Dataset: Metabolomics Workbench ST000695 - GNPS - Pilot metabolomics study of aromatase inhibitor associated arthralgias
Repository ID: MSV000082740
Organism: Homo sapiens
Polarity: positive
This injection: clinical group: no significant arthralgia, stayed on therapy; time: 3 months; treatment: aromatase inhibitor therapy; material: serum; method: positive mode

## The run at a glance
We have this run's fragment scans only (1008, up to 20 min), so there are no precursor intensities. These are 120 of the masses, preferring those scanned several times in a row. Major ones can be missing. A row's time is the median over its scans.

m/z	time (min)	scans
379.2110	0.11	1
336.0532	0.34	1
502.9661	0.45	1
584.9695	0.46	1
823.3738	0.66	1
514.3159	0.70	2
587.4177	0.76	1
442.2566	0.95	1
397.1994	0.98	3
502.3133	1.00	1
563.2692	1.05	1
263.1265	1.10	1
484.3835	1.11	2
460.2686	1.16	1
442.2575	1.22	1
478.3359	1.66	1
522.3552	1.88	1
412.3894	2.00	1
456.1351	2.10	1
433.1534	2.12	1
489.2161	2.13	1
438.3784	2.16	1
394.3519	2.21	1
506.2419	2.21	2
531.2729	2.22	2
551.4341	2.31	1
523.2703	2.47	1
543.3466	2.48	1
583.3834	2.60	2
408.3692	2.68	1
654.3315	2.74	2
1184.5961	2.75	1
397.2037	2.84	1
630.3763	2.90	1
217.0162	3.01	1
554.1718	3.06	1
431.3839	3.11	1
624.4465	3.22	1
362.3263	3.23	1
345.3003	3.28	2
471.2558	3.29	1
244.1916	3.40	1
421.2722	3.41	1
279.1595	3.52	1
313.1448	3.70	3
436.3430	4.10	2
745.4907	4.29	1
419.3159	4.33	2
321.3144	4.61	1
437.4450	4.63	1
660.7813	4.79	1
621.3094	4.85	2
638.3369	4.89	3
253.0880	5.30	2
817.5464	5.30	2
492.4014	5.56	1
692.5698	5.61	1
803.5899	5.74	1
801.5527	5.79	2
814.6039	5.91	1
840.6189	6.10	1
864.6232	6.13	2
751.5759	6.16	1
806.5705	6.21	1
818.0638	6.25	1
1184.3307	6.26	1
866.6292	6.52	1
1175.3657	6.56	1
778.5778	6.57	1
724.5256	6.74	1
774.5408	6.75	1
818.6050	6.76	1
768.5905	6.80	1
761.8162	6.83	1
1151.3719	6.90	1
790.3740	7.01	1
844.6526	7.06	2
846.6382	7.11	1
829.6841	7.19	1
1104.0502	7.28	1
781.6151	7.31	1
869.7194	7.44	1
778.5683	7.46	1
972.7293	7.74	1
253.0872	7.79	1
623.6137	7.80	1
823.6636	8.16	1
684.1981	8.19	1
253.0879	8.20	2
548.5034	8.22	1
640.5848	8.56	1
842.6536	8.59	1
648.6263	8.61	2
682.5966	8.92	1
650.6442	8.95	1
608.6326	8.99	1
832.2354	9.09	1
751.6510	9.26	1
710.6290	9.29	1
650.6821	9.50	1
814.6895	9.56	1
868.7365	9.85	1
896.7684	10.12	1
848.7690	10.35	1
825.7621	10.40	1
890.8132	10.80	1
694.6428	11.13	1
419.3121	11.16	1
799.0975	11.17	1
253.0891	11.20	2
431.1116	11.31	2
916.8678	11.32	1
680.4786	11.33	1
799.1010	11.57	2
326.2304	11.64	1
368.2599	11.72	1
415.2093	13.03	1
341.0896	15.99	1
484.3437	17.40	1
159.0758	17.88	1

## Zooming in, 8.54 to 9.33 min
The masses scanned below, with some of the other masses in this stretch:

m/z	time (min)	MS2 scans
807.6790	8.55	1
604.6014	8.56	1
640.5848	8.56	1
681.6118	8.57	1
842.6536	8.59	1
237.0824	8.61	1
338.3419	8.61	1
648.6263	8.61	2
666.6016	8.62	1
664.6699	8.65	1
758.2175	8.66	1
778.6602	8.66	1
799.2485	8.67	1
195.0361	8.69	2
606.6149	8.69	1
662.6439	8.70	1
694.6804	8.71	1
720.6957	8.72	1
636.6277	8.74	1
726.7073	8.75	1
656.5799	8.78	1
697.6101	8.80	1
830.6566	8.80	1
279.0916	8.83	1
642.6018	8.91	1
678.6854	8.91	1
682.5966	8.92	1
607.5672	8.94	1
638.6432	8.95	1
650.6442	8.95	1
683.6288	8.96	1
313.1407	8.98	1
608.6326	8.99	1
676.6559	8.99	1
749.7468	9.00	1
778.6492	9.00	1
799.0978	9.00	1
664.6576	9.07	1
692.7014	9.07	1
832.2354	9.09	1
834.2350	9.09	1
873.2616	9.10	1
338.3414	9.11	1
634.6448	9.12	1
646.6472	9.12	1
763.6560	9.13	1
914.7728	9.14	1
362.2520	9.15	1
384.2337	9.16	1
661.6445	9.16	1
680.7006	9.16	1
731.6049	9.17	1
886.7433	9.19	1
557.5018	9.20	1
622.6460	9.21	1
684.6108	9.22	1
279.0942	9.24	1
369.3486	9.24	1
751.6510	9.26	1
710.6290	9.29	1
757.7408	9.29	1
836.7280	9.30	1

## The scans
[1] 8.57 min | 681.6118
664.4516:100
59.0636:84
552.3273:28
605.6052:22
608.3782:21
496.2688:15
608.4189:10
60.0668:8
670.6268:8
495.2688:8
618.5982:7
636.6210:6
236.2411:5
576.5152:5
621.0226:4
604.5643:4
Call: Ion formula C41H81N2O5+; adduct and structure open. This ion alone may not settle the call.

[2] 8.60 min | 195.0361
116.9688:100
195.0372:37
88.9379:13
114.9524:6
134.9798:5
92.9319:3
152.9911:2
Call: Reads as inorganic or metal-containing ion. Estimated probability 0.80.

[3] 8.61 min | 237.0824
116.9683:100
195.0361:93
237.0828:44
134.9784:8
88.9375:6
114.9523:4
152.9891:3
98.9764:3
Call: Reads as inorganic or metal-containing ion. Estimated probability 0.93.

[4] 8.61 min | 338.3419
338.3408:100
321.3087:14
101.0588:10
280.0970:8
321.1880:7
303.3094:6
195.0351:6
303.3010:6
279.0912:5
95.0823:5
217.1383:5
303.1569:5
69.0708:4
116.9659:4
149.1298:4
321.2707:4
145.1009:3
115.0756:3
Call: Ion formula probably C22H44NO+. This scan alone may not settle the call.

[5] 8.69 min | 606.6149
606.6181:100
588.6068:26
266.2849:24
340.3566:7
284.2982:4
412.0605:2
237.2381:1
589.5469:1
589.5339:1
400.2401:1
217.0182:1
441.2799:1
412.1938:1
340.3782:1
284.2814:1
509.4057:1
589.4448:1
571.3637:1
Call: Precursor loses H2O to 588.6068. Formula candidates: C40H80NO2+, score 0.95. Under C40H80NO2+: assigned ions: 588.6068 C40H78NO+, 340.3566 C22H46NO+, 266.2849 C18H36N+.

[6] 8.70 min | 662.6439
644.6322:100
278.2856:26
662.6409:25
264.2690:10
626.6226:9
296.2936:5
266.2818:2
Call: Assigned ions: 644.6322 C43H82NO2+, 278.2856 C19H36N+. Tentatively the lipid Cer 43:2;O2 (C43H83NO3, [M+H]+). Estimated probability 0.59.

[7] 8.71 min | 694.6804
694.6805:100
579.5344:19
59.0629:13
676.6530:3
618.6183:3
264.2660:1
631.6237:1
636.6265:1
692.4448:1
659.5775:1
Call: Reads as inorganic or metal-containing ion. Estimated probability 0.80.

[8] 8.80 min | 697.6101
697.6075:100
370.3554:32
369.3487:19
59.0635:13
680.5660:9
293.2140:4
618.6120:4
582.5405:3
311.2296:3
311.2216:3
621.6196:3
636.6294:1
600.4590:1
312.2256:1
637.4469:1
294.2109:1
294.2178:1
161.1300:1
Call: Reads as inorganic or metal-containing ion. This scan alone may not settle the call. Estimated probability 0.78.

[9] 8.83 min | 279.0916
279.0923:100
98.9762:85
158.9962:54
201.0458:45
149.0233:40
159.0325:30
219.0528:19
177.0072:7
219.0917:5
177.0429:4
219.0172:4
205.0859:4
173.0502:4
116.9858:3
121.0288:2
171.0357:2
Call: Reads as metal adduct ion. Estimated probability 0.56.

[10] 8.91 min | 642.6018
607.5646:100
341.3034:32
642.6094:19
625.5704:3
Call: Precursor loses H2O + NH3 to 607.5646. Assigned product ions: 607.5646 C39H75O4+, 341.3034 C21H41O3+. Ion formula probably C39H80NO5+.

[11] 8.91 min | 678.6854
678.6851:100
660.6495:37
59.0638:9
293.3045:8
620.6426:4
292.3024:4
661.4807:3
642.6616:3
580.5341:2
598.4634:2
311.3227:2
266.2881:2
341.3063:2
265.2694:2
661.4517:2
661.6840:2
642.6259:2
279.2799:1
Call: Reads as inorganic or metal-containing ion. This scan alone may not settle the call. Estimated probability 0.78.

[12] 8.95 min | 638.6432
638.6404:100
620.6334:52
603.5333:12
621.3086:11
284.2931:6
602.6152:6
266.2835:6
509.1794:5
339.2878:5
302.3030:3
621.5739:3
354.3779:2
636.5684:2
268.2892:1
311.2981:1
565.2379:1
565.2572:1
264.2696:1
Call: Precursor loses H2O to 620.6334. Probably Cer 41:0;O2, C41H83NO3, as [M+H]+. This scan alone may not settle the call. Estimated probability 0.76.

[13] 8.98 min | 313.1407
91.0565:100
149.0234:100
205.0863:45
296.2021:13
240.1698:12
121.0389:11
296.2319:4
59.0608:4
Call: Ion formula C19H21O4+; adduct and structure open. Estimated probability 0.96. Likely class: Benzene and substituted derivatives. This scan alone may not settle the call.

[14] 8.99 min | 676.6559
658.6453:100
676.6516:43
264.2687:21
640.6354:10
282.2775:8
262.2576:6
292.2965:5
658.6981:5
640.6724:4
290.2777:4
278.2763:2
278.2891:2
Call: Precursor loses H2O to 658.6453. Ion formula C44H86NO3+; adduct and structure open. This scan alone may not settle the call.

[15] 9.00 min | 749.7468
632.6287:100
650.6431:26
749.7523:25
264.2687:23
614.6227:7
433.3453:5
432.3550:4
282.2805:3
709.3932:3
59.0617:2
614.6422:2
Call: Formula candidates: C48H97N2O3+, score 0.17.

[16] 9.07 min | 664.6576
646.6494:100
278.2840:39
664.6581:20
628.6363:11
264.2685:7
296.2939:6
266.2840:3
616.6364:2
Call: Peaks explained: 646.6494 C43H84NO2+, 628.6363 C43H82NO+, 278.2840 C19H36N+. Ion formula C43H86NO3+; adduct and structure open. Estimated probability 1.00. Likely class: Sphingolipids.

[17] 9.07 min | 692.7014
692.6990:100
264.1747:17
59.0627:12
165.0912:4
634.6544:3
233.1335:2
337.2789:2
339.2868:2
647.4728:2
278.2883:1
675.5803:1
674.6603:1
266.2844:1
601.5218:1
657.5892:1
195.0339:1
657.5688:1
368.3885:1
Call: Ion formula probably C44H90N3O2+. This ion alone may not settle the call.

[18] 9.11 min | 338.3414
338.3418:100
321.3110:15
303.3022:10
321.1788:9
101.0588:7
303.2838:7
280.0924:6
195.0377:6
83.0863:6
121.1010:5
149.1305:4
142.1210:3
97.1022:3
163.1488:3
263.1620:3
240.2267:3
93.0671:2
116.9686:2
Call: Ion formula C22H44NO+; adduct and structure open.

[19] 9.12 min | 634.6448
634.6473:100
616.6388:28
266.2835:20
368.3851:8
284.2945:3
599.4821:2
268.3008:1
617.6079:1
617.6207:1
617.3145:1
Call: Ion formula C42H84NO2+; adduct and structure open. Estimated probability 1.00.

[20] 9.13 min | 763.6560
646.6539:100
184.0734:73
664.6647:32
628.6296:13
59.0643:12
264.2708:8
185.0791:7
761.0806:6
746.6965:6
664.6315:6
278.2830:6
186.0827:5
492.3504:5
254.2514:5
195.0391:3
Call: Ion formula probably C43H90N2O6P+. The selected precursor is its M+2 isotope peak. Estimated probability 0.60.

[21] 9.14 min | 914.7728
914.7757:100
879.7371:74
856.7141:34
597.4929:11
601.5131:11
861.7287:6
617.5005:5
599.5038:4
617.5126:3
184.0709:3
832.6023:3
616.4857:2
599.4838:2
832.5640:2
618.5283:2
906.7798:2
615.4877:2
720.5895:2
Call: Precursor loses H2O + NH3 to 879.7371. Ion formula probably C57H104NO7+. This scan alone may not settle the call.

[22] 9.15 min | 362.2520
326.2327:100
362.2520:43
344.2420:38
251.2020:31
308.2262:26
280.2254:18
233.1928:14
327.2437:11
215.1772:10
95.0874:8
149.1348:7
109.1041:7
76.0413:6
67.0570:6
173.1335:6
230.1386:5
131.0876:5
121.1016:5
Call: Precursor loses H2O to 344.2420, 2 H2O to 326.2327. C18H36NO6+; most likely C18H35NO6 as [M+H]+. No structure assigned. Estimated probability 0.87. Likely class: Carboxylic acids and derivatives. This scan alone may not settle the call.
Structure candidates for C18H35NO6 [M+H]+, most likely first: O=C(O)CNC(=O)CCCCCCCC(O)C(O)CCCCCCO (in silico) 14%; none of these 86%

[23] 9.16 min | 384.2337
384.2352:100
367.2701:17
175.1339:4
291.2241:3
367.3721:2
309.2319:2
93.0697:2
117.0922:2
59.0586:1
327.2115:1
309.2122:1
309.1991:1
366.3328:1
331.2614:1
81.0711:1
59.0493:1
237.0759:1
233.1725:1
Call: Ion formula C18H35NNaO6+; adduct and structure open. This ion alone may not settle the call.

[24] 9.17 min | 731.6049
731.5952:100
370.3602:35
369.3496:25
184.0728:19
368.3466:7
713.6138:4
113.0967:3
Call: Fragments: 184.0728 C5H15NO4P+, 113.0967 C7H13O+. [M+H]+ of SM 36:1;O2, C41H83N2O6P (rule-based lipid annotation).

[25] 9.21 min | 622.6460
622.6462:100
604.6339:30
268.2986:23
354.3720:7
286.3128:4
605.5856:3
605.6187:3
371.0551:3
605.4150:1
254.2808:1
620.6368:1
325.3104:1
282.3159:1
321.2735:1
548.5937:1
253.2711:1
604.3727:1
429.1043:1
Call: Ion formula probably C41H84NO2+. This scan alone may not settle the call.

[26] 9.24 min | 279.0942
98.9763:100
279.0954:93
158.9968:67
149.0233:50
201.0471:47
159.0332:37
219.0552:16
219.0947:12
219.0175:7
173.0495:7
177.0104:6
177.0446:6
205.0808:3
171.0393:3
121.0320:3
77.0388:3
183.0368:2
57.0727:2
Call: Precursor loses C6H6 to 201.0471. Ion formula C18H16OP+; adduct and structure open. Some main peaks are unassigned, so the spectrum may be mixed.

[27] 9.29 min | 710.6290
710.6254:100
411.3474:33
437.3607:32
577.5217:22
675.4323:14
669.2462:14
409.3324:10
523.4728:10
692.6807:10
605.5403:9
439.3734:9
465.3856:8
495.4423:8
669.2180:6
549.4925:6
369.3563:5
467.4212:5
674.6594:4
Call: Peaks explained: 577.5217 C37H69O4+, 437.3607 C27H49O4+, 411.3474 C25H47O4+. Ion formula C43H84NO6+; adduct and structure open. Estimated probability 1.00. Likely class: Glycerolipids.

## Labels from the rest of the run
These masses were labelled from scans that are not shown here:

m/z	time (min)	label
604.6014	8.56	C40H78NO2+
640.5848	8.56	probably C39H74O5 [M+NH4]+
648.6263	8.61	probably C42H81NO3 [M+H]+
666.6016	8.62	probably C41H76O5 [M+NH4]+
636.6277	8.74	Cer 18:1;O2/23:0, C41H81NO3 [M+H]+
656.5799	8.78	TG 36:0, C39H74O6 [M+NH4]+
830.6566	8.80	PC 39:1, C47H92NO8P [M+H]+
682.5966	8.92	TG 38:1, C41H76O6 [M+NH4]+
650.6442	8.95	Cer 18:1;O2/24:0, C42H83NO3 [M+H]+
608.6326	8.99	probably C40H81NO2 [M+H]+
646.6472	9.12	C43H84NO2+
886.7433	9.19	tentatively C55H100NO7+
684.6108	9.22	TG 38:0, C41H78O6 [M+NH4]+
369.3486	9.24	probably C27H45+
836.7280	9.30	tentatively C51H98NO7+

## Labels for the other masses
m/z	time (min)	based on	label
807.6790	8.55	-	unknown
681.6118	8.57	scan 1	probably C41H81N2O5+
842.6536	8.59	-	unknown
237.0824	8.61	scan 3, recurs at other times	probably an inorganic or metal-containing ion (perhaps background, or a peak's tail)
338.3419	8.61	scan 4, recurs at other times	tentatively C22H44NO+ (perhaps background, or a peak's tail)
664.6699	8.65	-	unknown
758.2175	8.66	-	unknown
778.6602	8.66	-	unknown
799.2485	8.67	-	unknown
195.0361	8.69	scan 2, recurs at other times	probably an inorganic or metal-containing ion (perhaps background, or a peak's tail)
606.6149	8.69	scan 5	unknown
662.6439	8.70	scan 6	tentatively Cer 43:2;O2, C43H83NO3 [M+H]+
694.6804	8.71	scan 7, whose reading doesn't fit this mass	unknown
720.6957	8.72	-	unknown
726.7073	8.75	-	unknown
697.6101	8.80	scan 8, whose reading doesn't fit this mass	unknown
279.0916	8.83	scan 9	probably a metal adduct ion
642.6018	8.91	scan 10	tentatively C39H80NO5+
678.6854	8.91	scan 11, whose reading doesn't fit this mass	unknown
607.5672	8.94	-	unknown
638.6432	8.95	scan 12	likely Cer 41:0;O2, C41H83NO3 [M+H]+
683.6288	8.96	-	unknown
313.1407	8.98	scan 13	probably C19H21O4+
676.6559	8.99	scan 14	probably C44H86NO3+
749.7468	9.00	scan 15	unknown
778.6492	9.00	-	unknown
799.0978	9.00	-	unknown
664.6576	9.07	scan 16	C43H86NO3+
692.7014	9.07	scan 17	tentatively C44H90N3O2+
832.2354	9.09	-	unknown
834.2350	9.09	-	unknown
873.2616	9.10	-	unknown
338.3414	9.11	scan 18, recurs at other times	probably C22H44NO+ (perhaps background, or a peak's tail)
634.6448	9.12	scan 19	C42H84NO2+
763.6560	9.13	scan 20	perhaps an isotope peak of C43H90N2O6P+
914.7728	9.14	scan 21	tentatively C57H104NO7+
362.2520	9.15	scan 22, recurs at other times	probably C18H35NO6 [M+H]+ (perhaps background, or a peak's tail)
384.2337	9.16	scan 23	probably C18H35NNaO6+
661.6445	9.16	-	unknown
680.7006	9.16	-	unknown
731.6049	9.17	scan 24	SM 36:1;O2, C41H83N2O6P [M+H]+
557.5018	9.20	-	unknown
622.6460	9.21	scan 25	tentatively C41H84NO2+
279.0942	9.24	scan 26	probably C18H16OP+ (the spectrum may be mixed)
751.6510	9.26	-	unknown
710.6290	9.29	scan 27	C43H84NO6+
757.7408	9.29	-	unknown